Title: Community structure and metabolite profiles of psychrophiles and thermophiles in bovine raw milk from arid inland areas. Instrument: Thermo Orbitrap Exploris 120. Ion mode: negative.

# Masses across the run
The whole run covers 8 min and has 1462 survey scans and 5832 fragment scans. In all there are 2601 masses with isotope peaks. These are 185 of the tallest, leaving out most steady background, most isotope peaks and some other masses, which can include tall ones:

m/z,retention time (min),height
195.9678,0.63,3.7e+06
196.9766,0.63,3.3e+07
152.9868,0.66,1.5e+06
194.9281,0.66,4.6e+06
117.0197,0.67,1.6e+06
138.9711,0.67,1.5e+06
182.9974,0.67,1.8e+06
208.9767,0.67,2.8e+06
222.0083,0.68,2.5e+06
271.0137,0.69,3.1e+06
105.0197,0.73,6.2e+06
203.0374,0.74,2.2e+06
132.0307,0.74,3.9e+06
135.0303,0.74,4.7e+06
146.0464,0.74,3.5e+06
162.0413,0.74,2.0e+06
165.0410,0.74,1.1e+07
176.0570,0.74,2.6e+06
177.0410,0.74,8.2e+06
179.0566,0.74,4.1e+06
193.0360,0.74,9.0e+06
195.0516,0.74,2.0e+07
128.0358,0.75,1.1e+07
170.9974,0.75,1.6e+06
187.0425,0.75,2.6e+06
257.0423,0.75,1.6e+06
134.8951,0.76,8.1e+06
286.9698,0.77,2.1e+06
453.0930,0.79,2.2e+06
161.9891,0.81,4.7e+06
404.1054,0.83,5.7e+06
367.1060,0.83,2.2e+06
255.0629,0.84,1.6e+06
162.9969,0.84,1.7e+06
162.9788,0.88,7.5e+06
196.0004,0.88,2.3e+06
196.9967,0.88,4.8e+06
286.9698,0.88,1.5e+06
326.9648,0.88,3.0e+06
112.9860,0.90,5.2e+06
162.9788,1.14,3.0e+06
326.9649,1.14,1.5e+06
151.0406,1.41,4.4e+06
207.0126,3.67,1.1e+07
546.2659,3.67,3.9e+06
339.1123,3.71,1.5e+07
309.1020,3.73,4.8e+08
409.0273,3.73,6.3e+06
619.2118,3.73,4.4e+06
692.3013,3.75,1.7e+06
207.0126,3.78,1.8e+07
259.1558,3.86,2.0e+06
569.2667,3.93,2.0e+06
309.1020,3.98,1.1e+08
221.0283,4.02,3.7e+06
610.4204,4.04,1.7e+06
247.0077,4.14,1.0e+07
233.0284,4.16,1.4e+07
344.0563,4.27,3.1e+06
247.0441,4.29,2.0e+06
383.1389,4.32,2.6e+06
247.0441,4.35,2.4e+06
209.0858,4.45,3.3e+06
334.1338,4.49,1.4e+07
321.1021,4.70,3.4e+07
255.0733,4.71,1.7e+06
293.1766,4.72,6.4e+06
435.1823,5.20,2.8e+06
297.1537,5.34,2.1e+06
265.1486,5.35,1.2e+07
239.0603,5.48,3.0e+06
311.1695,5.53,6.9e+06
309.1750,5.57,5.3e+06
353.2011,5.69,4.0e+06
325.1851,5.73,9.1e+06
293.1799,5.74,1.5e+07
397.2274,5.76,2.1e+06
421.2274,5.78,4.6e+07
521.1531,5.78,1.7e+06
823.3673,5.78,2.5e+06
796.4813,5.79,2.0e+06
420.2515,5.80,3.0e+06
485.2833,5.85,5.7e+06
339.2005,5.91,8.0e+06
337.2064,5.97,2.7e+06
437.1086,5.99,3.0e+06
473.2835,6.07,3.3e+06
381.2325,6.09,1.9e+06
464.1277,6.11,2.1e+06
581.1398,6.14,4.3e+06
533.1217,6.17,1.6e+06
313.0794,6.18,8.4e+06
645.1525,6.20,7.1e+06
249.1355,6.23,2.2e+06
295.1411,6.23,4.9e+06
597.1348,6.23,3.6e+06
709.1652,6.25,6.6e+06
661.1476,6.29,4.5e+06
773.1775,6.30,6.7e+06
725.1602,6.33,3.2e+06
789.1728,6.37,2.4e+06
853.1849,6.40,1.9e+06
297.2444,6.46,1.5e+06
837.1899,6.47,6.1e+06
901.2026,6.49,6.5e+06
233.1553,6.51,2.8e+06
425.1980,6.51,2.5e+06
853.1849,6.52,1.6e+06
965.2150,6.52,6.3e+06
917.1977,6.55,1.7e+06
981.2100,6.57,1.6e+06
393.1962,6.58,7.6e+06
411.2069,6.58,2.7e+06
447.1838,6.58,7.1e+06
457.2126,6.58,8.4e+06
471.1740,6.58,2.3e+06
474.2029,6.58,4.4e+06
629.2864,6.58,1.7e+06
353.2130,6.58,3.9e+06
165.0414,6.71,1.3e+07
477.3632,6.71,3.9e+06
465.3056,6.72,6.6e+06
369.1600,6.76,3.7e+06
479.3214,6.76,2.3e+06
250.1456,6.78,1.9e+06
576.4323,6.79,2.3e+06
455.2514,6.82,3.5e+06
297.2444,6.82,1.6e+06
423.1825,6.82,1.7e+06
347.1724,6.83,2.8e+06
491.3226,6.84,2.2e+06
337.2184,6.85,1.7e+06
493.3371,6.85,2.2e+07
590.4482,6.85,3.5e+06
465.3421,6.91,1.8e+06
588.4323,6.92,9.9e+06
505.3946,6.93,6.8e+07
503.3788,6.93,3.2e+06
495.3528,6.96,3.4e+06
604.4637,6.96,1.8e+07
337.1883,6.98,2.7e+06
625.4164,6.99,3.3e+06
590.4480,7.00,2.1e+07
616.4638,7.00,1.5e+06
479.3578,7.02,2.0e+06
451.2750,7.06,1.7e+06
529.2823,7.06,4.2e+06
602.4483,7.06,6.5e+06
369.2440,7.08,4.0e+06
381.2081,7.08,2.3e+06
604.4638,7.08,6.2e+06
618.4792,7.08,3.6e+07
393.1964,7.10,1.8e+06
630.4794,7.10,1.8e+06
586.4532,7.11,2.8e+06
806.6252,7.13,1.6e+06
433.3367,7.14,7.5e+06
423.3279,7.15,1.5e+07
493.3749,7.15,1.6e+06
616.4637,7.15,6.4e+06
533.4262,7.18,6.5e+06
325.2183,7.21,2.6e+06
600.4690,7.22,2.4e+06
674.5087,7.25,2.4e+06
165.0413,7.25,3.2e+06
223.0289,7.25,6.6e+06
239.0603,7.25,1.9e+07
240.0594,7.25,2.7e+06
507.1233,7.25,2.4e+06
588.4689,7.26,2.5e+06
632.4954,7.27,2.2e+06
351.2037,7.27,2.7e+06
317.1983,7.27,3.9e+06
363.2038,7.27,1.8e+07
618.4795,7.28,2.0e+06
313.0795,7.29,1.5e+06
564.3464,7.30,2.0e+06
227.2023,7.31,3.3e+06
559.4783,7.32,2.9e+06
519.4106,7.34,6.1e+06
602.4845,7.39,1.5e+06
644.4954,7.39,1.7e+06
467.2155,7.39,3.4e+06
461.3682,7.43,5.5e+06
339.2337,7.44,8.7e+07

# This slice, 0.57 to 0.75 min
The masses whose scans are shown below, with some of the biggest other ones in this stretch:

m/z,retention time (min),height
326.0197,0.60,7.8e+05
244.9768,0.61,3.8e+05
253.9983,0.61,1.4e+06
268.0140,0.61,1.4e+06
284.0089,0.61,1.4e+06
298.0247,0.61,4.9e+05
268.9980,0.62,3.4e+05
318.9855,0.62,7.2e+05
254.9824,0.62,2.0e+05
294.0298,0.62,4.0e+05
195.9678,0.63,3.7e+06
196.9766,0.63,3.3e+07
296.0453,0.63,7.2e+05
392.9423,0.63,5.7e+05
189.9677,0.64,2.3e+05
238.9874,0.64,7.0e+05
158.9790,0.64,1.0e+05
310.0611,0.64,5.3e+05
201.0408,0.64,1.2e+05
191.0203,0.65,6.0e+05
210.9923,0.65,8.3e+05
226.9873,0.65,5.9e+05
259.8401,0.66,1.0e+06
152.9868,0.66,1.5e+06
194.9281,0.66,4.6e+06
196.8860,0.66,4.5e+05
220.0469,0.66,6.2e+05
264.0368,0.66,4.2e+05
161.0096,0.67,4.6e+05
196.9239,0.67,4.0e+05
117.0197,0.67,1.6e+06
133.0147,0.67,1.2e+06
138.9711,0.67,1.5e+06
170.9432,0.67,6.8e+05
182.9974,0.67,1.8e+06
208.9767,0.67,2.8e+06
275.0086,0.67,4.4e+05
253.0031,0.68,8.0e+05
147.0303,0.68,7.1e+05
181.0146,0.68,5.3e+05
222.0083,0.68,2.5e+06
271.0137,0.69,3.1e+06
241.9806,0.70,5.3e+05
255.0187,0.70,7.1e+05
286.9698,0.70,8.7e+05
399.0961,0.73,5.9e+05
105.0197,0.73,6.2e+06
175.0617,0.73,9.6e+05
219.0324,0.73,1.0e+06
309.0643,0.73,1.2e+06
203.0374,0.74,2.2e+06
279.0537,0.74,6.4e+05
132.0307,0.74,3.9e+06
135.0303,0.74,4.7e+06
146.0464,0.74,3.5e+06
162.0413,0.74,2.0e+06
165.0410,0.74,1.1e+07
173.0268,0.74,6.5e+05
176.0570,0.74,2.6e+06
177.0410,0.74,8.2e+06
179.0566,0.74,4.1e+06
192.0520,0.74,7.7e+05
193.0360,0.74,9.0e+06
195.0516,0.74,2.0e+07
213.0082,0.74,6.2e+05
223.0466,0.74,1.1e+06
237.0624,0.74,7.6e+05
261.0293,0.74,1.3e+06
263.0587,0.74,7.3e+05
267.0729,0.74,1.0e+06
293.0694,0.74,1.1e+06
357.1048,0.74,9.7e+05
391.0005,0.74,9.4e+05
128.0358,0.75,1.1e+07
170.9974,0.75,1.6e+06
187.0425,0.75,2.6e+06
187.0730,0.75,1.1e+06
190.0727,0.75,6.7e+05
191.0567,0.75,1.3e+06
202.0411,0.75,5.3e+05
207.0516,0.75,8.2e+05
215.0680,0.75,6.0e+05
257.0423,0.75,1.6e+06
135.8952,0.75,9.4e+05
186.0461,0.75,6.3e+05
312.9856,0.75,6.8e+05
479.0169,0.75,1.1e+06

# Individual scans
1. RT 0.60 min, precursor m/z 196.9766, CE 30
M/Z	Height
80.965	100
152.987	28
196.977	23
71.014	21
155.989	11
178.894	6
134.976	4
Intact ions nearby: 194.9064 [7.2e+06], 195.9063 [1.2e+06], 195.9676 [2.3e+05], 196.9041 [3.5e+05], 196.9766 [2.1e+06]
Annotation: Likely inorganic or metal-containing ion. (p = 0.80)

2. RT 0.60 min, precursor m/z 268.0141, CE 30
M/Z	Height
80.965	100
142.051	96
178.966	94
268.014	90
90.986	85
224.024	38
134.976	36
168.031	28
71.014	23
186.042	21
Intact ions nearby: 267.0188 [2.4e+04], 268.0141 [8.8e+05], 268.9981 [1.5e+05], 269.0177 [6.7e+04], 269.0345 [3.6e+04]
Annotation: Likely formula C7H11NO8S ([M-H]-, ion C7H10NO8S-). (p = 0.99). Likely class: Carboxylic acids and derivatives.
Assigned peaks:
  m/z 71.014 C3H3O2-
  m/z 80.965 HO3S-
  m/z 90.986 C2H3O2S-
  m/z 134.976 C3H3O4S-
  m/z 142.051 C6H8NO3-
  m/z 168.031 C7H6NO4-
  m/z 178.966 C4H3O6S- (loss of C3H7NO2)
  m/z 186.042 C7H8NO5- (loss of H2O3S)
  m/z 224.024 C6H10NO6S- (loss of CO2)
  m/z 268.014 C7H10NO8S- precursor
Candidates for C7H11NO8S [M-H]-, with the chance of each:
  4-(2-aminopropanoyloxy)-4-oxo-3-sulfobutanoic acid, CC(N)C(=O)OC(=O)C(CC(=O)O)S(=O)(=O)O (0.12)
  CC(NC(=O)C(CC(=O)O)S(=O)(=O)O)C(=O)O (in silico) (0.07)
  CC(NC(=O)CC(C(=O)O)S(=O)(=O)O)C(=O)O (in silico) (0.07)
  not listed (0.74)

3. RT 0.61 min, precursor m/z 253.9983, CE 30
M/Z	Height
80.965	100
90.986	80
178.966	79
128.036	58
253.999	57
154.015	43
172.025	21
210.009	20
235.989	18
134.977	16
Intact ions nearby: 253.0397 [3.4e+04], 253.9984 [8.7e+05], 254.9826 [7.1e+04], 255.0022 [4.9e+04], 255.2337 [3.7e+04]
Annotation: Likely formula C6H9NO8S ([M-H]-, ion C6H8NO8S-). (p = 1.00). Likely class: Carboxylic acids and derivatives.
Assigned peaks:
  m/z 80.965 HO3S-
  m/z 90.986 C2H3O2S-
  m/z 128.036 C5H6NO3-
  m/z 134.977 C3H3O4S-
  m/z 154.015 C6H4NO4-
  m/z 172.025 C6H6NO5- (loss of H2O3S)
  m/z 178.966 C4H3O6S- (loss of C2H5NO2)
  m/z 210.009 C5H8NO6S- (loss of CO2)
  m/z 235.989 C6H6NO7S- (loss of H2O)
  m/z 253.999 C6H8NO8S- precursor
Candidates for C6H9NO8S [M-H]-, with the chance of each:
  4-(carboxymethylamino)-4-oxo-2-sulfobutanoic acid, O=C(O)CNC(=O)CC(C(=O)O)S(=O)(=O)O (0.36)
  O=C(O)CNC(=O)C(CC(=O)O)S(=O)(=O)O (in silico) (0.12)
  4-(2-amino-2-oxoethoxy)-4-oxo-3-sulfobutanoic acid, NC(=O)COC(=O)C(CC(=O)O)S(=O)(=O)O (0.06)
  not listed (0.46)

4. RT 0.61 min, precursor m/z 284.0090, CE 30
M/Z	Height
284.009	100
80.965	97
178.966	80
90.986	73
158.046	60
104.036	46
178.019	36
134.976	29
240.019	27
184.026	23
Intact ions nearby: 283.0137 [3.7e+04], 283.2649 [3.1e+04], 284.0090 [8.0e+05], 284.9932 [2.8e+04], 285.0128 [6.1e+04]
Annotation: Likely formula C7H11NO9S ([M-H]-, ion C7H10NO9S-). (p = 1.00). Likely class: Carboxylic acids and derivatives.
Assigned peaks:
  m/z 80.965 HO3S-
  m/z 90.986 C2H3O2S-
  m/z 104.036 C3H6NO3-
  m/z 134.976 C3H3O4S-
  m/z 158.046 C6H8NO4-
  m/z 178.019 C5H8NO4S-
  m/z 178.966 C4H3O6S-
  m/z 184.026 C7H6NO5-
  m/z 240.019 C6H10NO7S- (loss of CO2)
  m/z 284.009 C7H10NO9S- precursor
Candidates for C7H11NO9S [M-H]-, with the chance of each:
  O=C(CC(C(=O)O)S(=O)(=O)O)NC(CO)C(=O)O (in silico) (0.18)
  O=C(O)CC(C(=O)NC(CO)C(=O)O)S(=O)(=O)O (in silico) (0.06)
  not listed (0.76)

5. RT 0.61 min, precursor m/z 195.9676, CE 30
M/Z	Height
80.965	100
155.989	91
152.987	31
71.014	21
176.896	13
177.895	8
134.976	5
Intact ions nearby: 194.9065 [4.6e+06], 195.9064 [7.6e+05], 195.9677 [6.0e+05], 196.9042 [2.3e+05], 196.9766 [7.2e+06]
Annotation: Likely multiply charged ion. This ion alone may not settle the call. (p = 0.90) The spectrum may be mixed.

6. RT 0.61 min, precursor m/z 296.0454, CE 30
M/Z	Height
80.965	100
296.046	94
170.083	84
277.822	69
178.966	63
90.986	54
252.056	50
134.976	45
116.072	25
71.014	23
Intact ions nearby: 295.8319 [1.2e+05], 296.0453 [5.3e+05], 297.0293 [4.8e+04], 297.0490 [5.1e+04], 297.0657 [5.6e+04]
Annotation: Likely formula C9H15NO8S ([M-H]-, ion C9H14NO8S-). (p = 1.00). Likely class: Carboxylic acids and derivatives.
Assigned peaks:
  m/z 71.014 C3H3O2-
  m/z 80.965 HO3S-
  m/z 90.986 C2H3O2S-
  m/z 116.072 C5H10NO2-
  m/z 134.976 C3H3O4S-
  m/z 170.083 C8H12NO3-
  m/z 178.966 C4H3O6S-
  m/z 252.056 C8H14NO6S- (loss of CO2)
  m/z 296.046 C9H14NO8S- precursor
Candidates for C9H15NO8S [M-H]-, with the chance of each:
  CC(C)C(NC(=O)CC(C(=O)O)S(=O)(=O)O)C(=O)O (in silico) (0.13)
  CC(C)C(NC(=O)C(CC(=O)O)S(=O)(=O)O)C(=O)O (in silico) (0.11)
  not listed (0.76)

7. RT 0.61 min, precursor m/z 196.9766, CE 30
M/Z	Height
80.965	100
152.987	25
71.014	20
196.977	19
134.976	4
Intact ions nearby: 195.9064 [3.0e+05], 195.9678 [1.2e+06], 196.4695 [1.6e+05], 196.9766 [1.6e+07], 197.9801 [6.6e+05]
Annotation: Likely inorganic or metal-containing ion. (p = 0.80)

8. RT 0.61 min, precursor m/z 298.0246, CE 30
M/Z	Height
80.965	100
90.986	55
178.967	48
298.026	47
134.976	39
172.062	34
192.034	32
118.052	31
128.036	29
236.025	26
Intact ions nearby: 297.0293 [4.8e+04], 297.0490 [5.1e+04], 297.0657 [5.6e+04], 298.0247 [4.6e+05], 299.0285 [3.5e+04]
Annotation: Ion formula probably C8H12NO9S-. (p = 0.81).
Assigned peaks:
  m/z 80.965 HO3S-
  m/z 90.986 C2H3O2S-
  m/z 118.052 C4H8NO3-
  m/z 128.036 C5H6NO3-
  m/z 134.976 C3H3O4S-
  m/z 172.062 C7H10NO4-
  m/z 178.967 C4H3O6S-
  m/z 192.034 C6H10NO4S-
  m/z 236.025 C7H10NO6S- (loss of CH2O3)
  m/z 298.026 C8H12NO9S- precursor

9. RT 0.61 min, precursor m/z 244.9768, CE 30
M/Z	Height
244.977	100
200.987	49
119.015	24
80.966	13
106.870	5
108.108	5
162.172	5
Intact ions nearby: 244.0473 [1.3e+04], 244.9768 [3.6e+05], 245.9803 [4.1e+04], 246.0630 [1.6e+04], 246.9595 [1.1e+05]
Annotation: Ion formula C8H5O7S-; adduct and structure open. (p = 1.00). Likely class: Benzene and substituted derivatives.
Assigned peaks:
  m/z 80.966 HO3S-
  m/z 200.987 C7H5O5S- (loss of CO2)
  m/z 244.977 C8H5O7S- precursor

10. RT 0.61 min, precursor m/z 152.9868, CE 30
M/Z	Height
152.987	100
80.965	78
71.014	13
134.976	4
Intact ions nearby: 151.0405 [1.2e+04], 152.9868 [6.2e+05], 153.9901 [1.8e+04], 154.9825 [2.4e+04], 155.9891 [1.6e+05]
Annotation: Ion formula C3H5O5S-; adduct and structure open. (p = 1.00). Likely class: Organic sulfonic acids and derivatives.
Assigned peaks:
  m/z 71.014 C3H3O2- (loss of H2O3S)
  m/z 80.965 HO3S- (loss of C3H4O2)
  m/z 134.976 C3H3O4S- (loss of H2O)
  m/z 152.987 C3H5O5S- precursor

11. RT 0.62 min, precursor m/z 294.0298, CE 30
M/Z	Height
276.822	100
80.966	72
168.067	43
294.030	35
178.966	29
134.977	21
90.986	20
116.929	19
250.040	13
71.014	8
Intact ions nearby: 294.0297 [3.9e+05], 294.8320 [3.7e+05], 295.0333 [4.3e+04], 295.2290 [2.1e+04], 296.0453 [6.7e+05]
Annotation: Ion formula probably C9H12NO8S-. (p = 0.73).
Assigned peaks:
  m/z 71.014 C3H3O2-
  m/z 80.966 HO3S-
  m/z 90.986 C2H3O2S-
  m/z 134.977 C3H3O4S-
  m/z 168.067 C8H10NO3-
  m/z 178.966 C4H3O6S-
  m/z 250.040 C8H12NO6S- (loss of CO2)
  m/z 294.030 C9H12NO8S- precursor
Candidates for C9H13NO8S [M-H]-, with the chance of each:
  4-oxo-4-[1-(prop-2-enoylamino)ethoxy]-3-sulfobutanoic acid, C=CC(=O)NC(C)OC(=O)C(CC(=O)O)S(=O)(=O)O (0.12)
  O=C(O)C1CCCN1C(=O)CC(C(=O)O)S(=O)(=O)O (in silico) (0.07)
  4-oxo-4-[2-(prop-2-enoylamino)ethoxy]-3-sulfobutanoic acid, C=CC(=O)NCCOC(=O)C(CC(=O)O)S(=O)(=O)O (0.05)
  not listed (0.76)

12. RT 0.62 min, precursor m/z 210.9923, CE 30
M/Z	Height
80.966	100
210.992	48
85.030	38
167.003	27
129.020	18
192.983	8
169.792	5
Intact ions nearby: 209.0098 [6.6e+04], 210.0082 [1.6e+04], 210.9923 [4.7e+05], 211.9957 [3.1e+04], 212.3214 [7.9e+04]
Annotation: Likely formula C5H8O7S ([M-H]-, ion C5H7O7S-). (p = 0.99).
Assigned peaks:
  m/z 80.966 HO3S-
  m/z 85.030 C4H5O2-
  m/z 129.020 C5H5O4- (loss of H2O3S)
  m/z 167.003 C4H7O5S- (loss of CO2)
  m/z 192.983 C5H5O6S- (loss of H2O)
  m/z 210.992 C5H7O7S- precursor
Candidates for C5H8O7S [M-H]-, with the chance of each:
  2-(sulfomethyl)butanedioic acid, O=C(O)CC(CS(=O)(=O)O)C(=O)O (0.07)
  3-sulfopentanedioic acid, O=C(O)CC(CC(=O)O)S(=O)(=O)O (0.06)
  not listed (0.87)

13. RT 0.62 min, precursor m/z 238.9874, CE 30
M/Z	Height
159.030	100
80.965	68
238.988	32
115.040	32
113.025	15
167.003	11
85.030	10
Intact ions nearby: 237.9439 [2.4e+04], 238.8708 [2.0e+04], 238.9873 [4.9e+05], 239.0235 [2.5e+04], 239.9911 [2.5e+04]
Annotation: Likely formula C6H8O8S ([M-H]-, ion C6H7O8S-). (p = 0.72).
Assigned peaks:
  m/z 80.965 HO3S-
  m/z 85.030 C4H5O2-
  m/z 113.025 C5H5O3-
  m/z 115.040 C5H7O3-
  m/z 159.030 C6H7O5- (loss of SO3)
  m/z 167.003 C4H7O5S- (loss of C2O3)
  m/z 238.988 C6H7O8S- precursor
Candidates for C6H8O8S [M-H]-, with the chance of each:
  4-hydroxy-3-sulfooxy-3,4-dihydro-2H-pyran-6-carboxylic acid, O=C(O)C1=CC(O)C(OS(=O)(=O)O)CO1 (0.28)
  O=C1C2OC(OCC2O)C1OS(=O)(=O)O (in silico) (0.03)
  O=C(O)C1=CCC(OS(=O)(=O)O)C(O)O1 (in silico) (0.03)
  not listed (0.66)

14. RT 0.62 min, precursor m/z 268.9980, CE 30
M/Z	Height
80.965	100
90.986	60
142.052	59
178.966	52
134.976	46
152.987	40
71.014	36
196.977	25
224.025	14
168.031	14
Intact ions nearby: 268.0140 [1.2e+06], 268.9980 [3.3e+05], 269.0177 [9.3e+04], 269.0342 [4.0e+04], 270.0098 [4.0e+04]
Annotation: Ion formula probably C7H9O9S-. (p = 0.81).
Assigned peaks:
  m/z 71.014 C3H3O2-
  m/z 80.965 HO3S-
  m/z 90.986 C2H3O2S-
  m/z 134.976 C3H3O4S-
  m/z 152.987 C3H5O5S-
  m/z 178.966 C4H3O6S- (loss of C3H6O3)
  m/z 196.977 C4H5O7S- (loss of C3H4O2)

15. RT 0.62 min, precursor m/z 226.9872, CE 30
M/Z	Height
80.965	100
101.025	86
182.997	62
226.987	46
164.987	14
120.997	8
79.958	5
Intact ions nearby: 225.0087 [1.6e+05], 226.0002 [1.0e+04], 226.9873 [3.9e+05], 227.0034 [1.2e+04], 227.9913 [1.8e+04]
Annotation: Likely formula C5H8O8S ([M-H]-, ion C5H7O8S-). (p = 0.99).
Assigned peaks:
  m/z 80.965 HO3S-
  m/z 101.025 C4H5O3-
  m/z 120.997 C3H5O3S-
  m/z 164.987 C4H5O5S- (loss of CH2O3)
  m/z 182.997 C4H7O6S- (loss of CO2)
  m/z 226.987 C5H7O8S- precursor
Candidates for C5H8O8S [M-H]-, with the chance of each:
  O=C(O)CC(CO)(C(=O)O)S(=O)(=O)O (in silico) (0.17)
  2-hydroxy-2-sulfopentanedioic acid, O=C(O)CCC(O)(C(=O)O)S(=O)(=O)O (0.04)
  O=C(O)C(CO)(CS(=O)(=O)O)C(=O)O (in silico) (0.04)
  not listed (0.75)

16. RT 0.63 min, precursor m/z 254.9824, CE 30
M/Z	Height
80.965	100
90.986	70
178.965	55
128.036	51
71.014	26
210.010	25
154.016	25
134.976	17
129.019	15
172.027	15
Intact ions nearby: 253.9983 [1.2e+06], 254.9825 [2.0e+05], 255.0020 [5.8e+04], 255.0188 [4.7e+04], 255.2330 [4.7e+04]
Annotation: Ion formula C6H7O9S-; adduct and structure open. (p = 0.93).
Assigned peaks:
  m/z 71.014 C3H3O2-
  m/z 80.965 HO3S-
  m/z 90.986 C2H3O2S-
  m/z 129.019 C5H5O4-
  m/z 134.976 C3H3O4S-
  m/z 178.965 C4H3O6S- (loss of C2H4O3)

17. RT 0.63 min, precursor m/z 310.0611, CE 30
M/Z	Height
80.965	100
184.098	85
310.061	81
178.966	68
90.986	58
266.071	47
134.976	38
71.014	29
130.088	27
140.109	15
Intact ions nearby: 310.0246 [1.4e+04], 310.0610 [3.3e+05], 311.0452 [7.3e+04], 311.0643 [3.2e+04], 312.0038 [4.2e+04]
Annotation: Ion formula probably C10H16NO8S-. (p = 0.86).
Assigned peaks:
  m/z 71.014 C3H3O2-
  m/z 80.965 HO3S-
  m/z 90.986 C2H3O2S-
  m/z 130.088 C6H12NO2-
  m/z 134.976 C3H3O4S-
  m/z 140.109 C8H14NO-
  m/z 178.966 C4H3O6S-
  m/z 184.098 C9H14NO3-
  m/z 266.071 C9H16NO6S- (loss of CO2)
  m/z 310.061 C10H16NO8S- precursor
Candidates for C10H17NO8S [M-H]-, with the chance of each:
  COC(=O)C(NC(C)=O)C(C)OC(=O)CCS(=O)(=O)O (0.12)
  not listed (0.88)

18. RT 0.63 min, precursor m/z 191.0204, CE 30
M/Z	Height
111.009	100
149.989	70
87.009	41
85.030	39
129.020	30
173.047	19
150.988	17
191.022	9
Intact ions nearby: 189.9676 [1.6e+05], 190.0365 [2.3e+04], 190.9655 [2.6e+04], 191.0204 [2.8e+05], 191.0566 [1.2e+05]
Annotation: Likely Citric acid, O=C(O)CC(O)(CC(=O)O)C(=O)O (C6H8O7, [M-H]-). (p = 0.89). Likely class: Carboxylic acids and derivatives.
Assigned peaks:
  m/z 85.030 C4H5O2-
  m/z 87.009 C3H3O3-
  m/z 111.009 C5H3O3- (loss of CH4O4)
  m/z 129.020 C5H5O4- (loss of CH2O3)
  m/z 191.022 C6H7O7- precursor
Candidates for C6H8O7 [M-H]-, with the chance of each:
  Citric acid, O=C(O)CC(O)(CC(=O)O)C(=O)O (0.89)
  not listed (0.11)

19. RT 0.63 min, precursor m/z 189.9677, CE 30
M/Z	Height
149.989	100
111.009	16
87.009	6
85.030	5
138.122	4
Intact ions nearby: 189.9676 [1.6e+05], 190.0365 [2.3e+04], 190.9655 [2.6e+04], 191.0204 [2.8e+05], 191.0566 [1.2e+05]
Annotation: Not annotated.

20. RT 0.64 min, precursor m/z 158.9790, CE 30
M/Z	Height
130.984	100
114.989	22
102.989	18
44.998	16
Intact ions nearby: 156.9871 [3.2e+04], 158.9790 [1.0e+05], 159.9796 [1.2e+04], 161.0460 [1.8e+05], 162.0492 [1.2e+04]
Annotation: Likely magnesium adduct ion: MgC3H3O6-. (p = 0.86)

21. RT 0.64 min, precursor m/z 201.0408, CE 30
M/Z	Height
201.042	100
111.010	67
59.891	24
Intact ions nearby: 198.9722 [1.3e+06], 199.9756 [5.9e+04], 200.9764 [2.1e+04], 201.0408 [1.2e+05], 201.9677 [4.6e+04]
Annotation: Ion formula C8H9O6-; adduct and structure open. This scan alone may not settle the call. (p = 0.96).
Assigned peaks:
  m/z 111.010 C5H3O3- (loss of C3H6O3)
  m/z 201.042 C8H9O6- precursor
Candidates for C8H10O6 [M-H]-, with the chance of each:
  2-(1,2-dihydroxypropyl)-1,3-dioxepine-4,7-dione, CC(O)C(O)C1OC(=O)C=CC(=O)O1 (0.25)
  [5-(2-hydroxyethyl)-2-oxo-1,3-dioxol-4-yl]methyl acetate, CC(=O)OCc1oc(=O)oc1CCO (0.09)
  2-[2-(2-ethoxy-2-oxoethyl)-3-oxooxiran-2-yl]acetic acid, CCOC(=O)CC1(CC(=O)O)OC1=O (0.07)
  not listed (0.59)

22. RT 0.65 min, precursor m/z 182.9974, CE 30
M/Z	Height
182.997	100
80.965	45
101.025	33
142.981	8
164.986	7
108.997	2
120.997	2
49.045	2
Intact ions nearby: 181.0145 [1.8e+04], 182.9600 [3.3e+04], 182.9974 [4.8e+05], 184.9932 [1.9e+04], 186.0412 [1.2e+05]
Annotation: Ion formula C4H7O6S-; adduct and structure open. (p = 1.00).
Assigned peaks:
  m/z 80.965 HO3S-
  m/z 101.025 C4H5O3- (loss of H2O3S)
  m/z 108.997 C2H5O3S- (loss of C2H2O3)
  m/z 120.997 C3H5O3S- (loss of CH2O3)
  m/z 164.986 C4H5O5S- (loss of H2O)
  m/z 182.997 C4H7O6S- precursor

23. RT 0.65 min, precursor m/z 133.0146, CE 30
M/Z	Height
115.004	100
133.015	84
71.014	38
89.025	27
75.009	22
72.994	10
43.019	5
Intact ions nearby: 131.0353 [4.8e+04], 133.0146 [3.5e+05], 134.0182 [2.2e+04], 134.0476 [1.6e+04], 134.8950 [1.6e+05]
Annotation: Putatively Malic acid (C4H6O5, [M-H]-): O=C(O)CC(O)C(=O)O. Belongs to Organic acids and derivatives > Hydroxy acids and derivatives.
Assigned peaks:
  m/z 43.019 C2H3O- (loss of C2H2O4)
  m/z 71.014 C3H3O2- (loss of CH2O3)
  m/z 72.994 C2HO3- (loss of C2H4O2)
  m/z 89.025 C3H5O3- (loss of CO2)
  m/z 115.004 C4H3O4- (loss of H2O)
  m/z 133.015 C4H5O5- precursor

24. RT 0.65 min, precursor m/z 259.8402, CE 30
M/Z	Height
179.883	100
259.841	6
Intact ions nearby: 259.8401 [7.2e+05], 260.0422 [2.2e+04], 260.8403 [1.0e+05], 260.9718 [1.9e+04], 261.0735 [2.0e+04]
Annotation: Likely inorganic or metal-containing ion. (p = 0.65)

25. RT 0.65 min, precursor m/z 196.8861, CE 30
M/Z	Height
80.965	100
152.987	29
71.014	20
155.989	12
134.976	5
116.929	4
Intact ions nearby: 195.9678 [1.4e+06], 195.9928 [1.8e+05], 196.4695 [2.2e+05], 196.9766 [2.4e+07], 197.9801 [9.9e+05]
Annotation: Likely inorganic or metal-containing ion. (p = 0.65) The spectrum may be mixed.

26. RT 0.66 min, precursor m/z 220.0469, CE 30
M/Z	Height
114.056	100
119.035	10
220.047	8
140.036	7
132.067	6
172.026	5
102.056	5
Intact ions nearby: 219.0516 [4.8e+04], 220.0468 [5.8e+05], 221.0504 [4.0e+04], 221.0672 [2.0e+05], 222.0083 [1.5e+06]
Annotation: Ion formula probably C7H10NO7-. (p = 0.84). Likely class: Carboxylic acids and derivatives.
Assigned peaks:
  m/z 102.056 C4H8NO2-
  m/z 114.056 C5H8NO2-
  m/z 119.035 C4H7O4-
  m/z 132.067 C5H10NO3- (loss of C2O4)
  m/z 140.036 C6H6NO3- (loss of CH4O4)
  m/z 172.026 C6H6NO5- (loss of CH4O2)
  m/z 220.047 C7H10NO7- precursor

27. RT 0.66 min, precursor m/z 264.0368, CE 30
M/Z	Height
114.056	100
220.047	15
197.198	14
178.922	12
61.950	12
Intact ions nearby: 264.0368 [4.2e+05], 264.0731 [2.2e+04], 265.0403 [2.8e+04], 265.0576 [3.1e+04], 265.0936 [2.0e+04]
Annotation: Candidate ion formulas, none certain: C8H10NO9-, score 0.61. The first would be C8H11NO9 as [M-H]-. Under C8H10NO9-: assigned ions: 220.047 C7H10NO7-, 114.056 C5H8NO2-. Mass differences fit CO2 to 220.047.

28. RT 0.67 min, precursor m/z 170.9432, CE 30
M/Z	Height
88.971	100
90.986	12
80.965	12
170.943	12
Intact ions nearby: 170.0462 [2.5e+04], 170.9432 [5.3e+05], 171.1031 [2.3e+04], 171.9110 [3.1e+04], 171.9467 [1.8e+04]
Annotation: Likely formula C2H4O5S2 ([M-H]-, ion C2H3O5S2-). (p = 0.99).
Assigned peaks:
  m/z 80.965 HO3S- (loss of C2H2O2S)
  m/z 88.971 C2HO2S- (loss of H2O3S)
  m/z 90.986 C2H3O2S- (loss of SO3)
  m/z 170.943 C2H3O5S2- precursor
Candidates for C2H4O5S2 [M-H]-, with the chance of each:
  2-sulfosulfanylacetic acid, O=C(O)CSS(=O)(=O)O (0.14)
  O=C(S)C(O)S(=O)(=O)O (in silico) (0.13)
  2-sulfanyl-2-sulfoacetic acid, O=C(O)C(S)S(=O)(=O)O (0.07)
  not listed (0.66)

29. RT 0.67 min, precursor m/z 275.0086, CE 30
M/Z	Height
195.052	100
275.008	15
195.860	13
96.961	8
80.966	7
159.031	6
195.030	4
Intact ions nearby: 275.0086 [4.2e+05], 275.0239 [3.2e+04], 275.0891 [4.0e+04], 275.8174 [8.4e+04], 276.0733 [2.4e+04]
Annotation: Ion formula probably C6H11O10S-. (p = 0.63).
Assigned peaks:
  m/z 80.966 HO3S-
  m/z 96.961 HO4S-
  m/z 195.052 C6H11O7- (loss of SO3)
  m/z 275.008 C6H11O10S- precursor
Candidates for C6H12O10S [M-H]-, with the chance of each:
  2,3,4,5-tetrahydroxy-6-sulfooxyhexanoic acid, O=C(O)C(O)C(O)C(O)C(O)COS(=O)(=O)O (0.42)
  not listed (0.58)

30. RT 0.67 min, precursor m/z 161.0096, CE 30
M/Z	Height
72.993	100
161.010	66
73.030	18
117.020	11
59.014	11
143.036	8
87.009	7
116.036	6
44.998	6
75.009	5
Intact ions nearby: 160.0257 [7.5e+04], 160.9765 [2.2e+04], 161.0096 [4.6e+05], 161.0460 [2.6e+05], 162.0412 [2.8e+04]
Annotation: Ion formula C5H5O6-; adduct and structure open. This ion alone may not settle the call. (p = 0.91).
Assigned peaks:
  m/z 44.998 CHO2-
  m/z 59.014 C2H3O2-
  m/z 72.993 C2HO3- (loss of C3H4O3)
  m/z 73.030 C3H5O2- (loss of C2O4)
  m/z 75.009 C2H3O3- (loss of C3H2O3)
  m/z 87.009 C3H3O3- (loss of C2H2O3)
  m/z 117.020 C4H5O4- (loss of CO2)
  m/z 161.010 C5H5O6- precursor

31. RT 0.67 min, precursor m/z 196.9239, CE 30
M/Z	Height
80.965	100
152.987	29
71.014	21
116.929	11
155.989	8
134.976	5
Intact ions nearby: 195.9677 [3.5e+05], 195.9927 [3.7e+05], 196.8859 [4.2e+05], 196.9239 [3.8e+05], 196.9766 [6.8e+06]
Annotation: Likely inorganic or metal-containing ion. (p = 0.65) The spectrum may be mixed.

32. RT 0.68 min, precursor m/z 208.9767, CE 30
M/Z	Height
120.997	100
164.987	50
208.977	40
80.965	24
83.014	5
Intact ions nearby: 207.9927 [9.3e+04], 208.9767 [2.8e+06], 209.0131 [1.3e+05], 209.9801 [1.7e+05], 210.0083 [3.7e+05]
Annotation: Likely formula C5H6O7S ([M-H]-, ion C5H5O7S-). (p = 0.98).
Assigned peaks:
  m/z 80.965 HO3S-
  m/z 83.014 C4H3O2-
  m/z 120.997 C3H5O3S- (loss of C2O4)
  m/z 164.987 C4H5O5S- (loss of CO2)
  m/z 208.977 C5H5O7S- precursor
Candidates for C5H6O7S [M-H]-, with the chance of each:
  2-(sulfomethyl)but-2-enedioic acid, O=C(O)C=C(CS(=O)(=O)O)C(=O)O (0.20)
  O=C(O)C=C(CC(=O)O)S(=O)(=O)O (in silico) (0.06)
  not listed (0.74)

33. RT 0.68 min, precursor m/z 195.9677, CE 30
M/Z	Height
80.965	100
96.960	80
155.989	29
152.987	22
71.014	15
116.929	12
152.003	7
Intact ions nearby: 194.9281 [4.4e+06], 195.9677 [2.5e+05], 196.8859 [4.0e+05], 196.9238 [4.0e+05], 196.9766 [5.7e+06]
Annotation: Likely multiply charged ion. This ion alone may not settle the call. (p = 0.90) The spectrum may be mixed.

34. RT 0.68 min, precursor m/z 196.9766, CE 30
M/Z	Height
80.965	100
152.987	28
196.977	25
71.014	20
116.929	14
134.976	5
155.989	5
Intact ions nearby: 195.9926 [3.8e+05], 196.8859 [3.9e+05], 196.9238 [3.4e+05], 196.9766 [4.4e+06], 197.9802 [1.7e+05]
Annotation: Likely inorganic or metal-containing ion. (p = 0.80)

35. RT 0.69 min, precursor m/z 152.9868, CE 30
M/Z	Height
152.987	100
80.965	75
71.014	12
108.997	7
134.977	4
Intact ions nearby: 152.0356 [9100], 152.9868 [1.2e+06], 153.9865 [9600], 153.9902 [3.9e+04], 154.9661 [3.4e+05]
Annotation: Ion formula C3H5O5S-; adduct and structure open. (p = 1.00). Likely class: Organic sulfonic acids and derivatives.
Assigned peaks:
  m/z 71.014 C3H3O2- (loss of H2O3S)
  m/z 80.965 HO3S- (loss of C3H4O2)
  m/z 108.997 C2H5O3S- (loss of CO2)
  m/z 134.977 C3H3O4S- (loss of H2O)
  m/z 152.987 C3H5O5S- precursor

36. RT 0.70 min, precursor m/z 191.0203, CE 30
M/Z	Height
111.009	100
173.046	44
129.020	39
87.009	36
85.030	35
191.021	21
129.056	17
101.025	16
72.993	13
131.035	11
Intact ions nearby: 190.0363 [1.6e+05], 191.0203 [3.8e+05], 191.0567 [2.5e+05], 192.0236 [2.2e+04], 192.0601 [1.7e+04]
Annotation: Likely formula C6H8O7 ([M-H]-, ion C6H7O7-). (p = 1.00).
Assigned peaks:
  m/z 72.993 C2HO3-
  m/z 85.030 C4H5O2-
  m/z 87.009 C3H3O3-
  m/z 101.025 C4H5O3- (loss of C2H2O4)
  m/z 111.009 C5H3O3- (loss of CH4O4)
  m/z 129.020 C5H5O4- (loss of CH2O3)
  m/z 191.021 C6H7O7- precursor
Candidates for C6H8O7 [M-H]-, with the chance of each:
  Citric acid, O=C(O)CC(O)(CC(=O)O)C(=O)O (0.44)
  5-dehydro-4-deoxy-glucaric acid, O=C(O)C(=O)CC(O)C(O)C(=O)O (0.15)
  Isocitric acid, O=C(O)CC(C(=O)O)C(O)C(=O)O (0.06)
  2-(dioxiran-3-ylmethyl)-2-hydroxybutanedioic acid, O=C(O)CC(O)(CC1OO1)C(=O)O (0.05)
  galactaro-1,5-lactone, O=C1OC(C(=O)O)C(O)C(O)C1O (0.04)
  not listed (0.26)

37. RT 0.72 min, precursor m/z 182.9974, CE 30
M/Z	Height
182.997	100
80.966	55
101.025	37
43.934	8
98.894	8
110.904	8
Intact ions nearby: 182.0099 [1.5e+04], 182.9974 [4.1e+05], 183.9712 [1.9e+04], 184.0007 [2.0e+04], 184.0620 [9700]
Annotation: Ion formula C4H7O6S-; adduct and structure open. (p = 0.99).
Assigned peaks:
  m/z 80.966 HO3S-
  m/z 101.025 C4H5O3- (loss of H2O3S)
  m/z 182.997 C4H7O6S- precursor

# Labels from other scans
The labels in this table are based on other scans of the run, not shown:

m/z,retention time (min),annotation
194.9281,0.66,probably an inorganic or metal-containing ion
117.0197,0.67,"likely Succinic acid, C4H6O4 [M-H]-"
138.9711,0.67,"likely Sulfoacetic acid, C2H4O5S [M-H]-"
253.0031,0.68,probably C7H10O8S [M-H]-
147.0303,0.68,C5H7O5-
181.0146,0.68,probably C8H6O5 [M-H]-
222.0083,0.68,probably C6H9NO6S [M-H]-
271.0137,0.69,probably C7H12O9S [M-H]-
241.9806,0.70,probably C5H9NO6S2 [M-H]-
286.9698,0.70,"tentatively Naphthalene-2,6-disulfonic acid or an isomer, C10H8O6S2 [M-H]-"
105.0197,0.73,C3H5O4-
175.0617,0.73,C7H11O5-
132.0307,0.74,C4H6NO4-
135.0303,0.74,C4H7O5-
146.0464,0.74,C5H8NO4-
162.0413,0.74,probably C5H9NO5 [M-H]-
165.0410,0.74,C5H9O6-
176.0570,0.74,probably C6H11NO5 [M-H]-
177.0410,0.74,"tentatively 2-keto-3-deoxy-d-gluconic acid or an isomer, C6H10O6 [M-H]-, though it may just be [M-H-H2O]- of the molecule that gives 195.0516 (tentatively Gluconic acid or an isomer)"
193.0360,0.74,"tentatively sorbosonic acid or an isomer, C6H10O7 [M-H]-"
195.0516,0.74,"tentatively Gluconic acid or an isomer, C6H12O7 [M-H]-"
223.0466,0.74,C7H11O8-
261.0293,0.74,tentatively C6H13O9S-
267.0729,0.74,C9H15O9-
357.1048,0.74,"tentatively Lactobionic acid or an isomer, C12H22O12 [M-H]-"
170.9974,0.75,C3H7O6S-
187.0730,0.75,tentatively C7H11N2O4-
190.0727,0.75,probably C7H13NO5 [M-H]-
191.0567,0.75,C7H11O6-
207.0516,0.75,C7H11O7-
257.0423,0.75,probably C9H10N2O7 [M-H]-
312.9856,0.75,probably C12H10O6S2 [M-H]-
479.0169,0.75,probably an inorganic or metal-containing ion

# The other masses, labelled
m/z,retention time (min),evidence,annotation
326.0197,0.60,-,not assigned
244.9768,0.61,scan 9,C8H5O7S-
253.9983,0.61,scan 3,probably C6H9NO8S [M-H]-
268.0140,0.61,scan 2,probably C7H11NO8S [M-H]-
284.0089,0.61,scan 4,probably C7H11NO9S [M-H]-
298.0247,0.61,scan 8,tentatively C8H12NO9S-
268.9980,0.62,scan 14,tentatively C7H9O9S-
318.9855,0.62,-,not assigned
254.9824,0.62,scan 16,C6H7O9S-
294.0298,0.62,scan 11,tentatively C9H12NO8S-
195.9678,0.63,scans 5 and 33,probably a multiply charged ion
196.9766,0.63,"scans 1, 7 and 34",probably an inorganic or metal-containing ion
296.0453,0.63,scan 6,probably C9H15NO8S [M-H]-
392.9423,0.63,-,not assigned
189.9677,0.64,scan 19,not assigned
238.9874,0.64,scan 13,probably C6H8O8S [M-H]-
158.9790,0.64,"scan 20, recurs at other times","probably a magnesium adduct ion (perhaps background, or a peak's tail)"
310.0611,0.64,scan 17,tentatively C10H16NO8S-
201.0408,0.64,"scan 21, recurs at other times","probably C8H9O6- (perhaps background, or a peak's tail)"
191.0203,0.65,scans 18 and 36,"likely Citric acid, C6H8O7 [M-H]-"
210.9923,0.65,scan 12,probably C5H8O7S [M-H]-
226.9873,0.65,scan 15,probably C5H8O8S [M-H]-
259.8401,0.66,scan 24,probably an inorganic or metal-containing ion
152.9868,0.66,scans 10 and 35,C3H5O5S-
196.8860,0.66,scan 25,probably an inorganic or metal-containing ion
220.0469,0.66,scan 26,tentatively C7H10NO7-
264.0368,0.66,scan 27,not assigned
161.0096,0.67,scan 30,probably C5H5O6-
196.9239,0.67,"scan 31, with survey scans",probably an isotope peak of 194.9281
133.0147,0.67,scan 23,"putatively Malic acid, C4H6O5 [M-H]-"
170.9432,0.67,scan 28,probably C2H4O5S2 [M-H]-
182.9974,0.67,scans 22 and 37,C4H7O6S-
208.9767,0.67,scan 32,probably C5H6O7S [M-H]-
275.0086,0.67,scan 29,tentatively C6H11O10S-
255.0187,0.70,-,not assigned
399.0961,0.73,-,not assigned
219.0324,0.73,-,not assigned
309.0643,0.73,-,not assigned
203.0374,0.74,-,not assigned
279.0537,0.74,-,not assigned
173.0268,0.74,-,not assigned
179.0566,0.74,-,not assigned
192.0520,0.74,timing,probably [M+HCOO]- of the molecule that gives 146.0464 (C5H9NO4)
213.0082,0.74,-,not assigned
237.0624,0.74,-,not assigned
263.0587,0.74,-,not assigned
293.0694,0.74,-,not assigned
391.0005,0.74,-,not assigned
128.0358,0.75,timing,probably [M-H-H2O]- of the molecule that gives 146.0464 (C5H9NO4)
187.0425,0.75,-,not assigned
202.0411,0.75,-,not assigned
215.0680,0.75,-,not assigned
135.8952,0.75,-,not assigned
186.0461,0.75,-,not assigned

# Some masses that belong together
- At 0.74 min, 3 masses probably come from one molecule, C5H9NO4: 146.0464 [M-H]-, 192.0520 [M+HCOO]- and 128.0358 [M-H-H2O]-.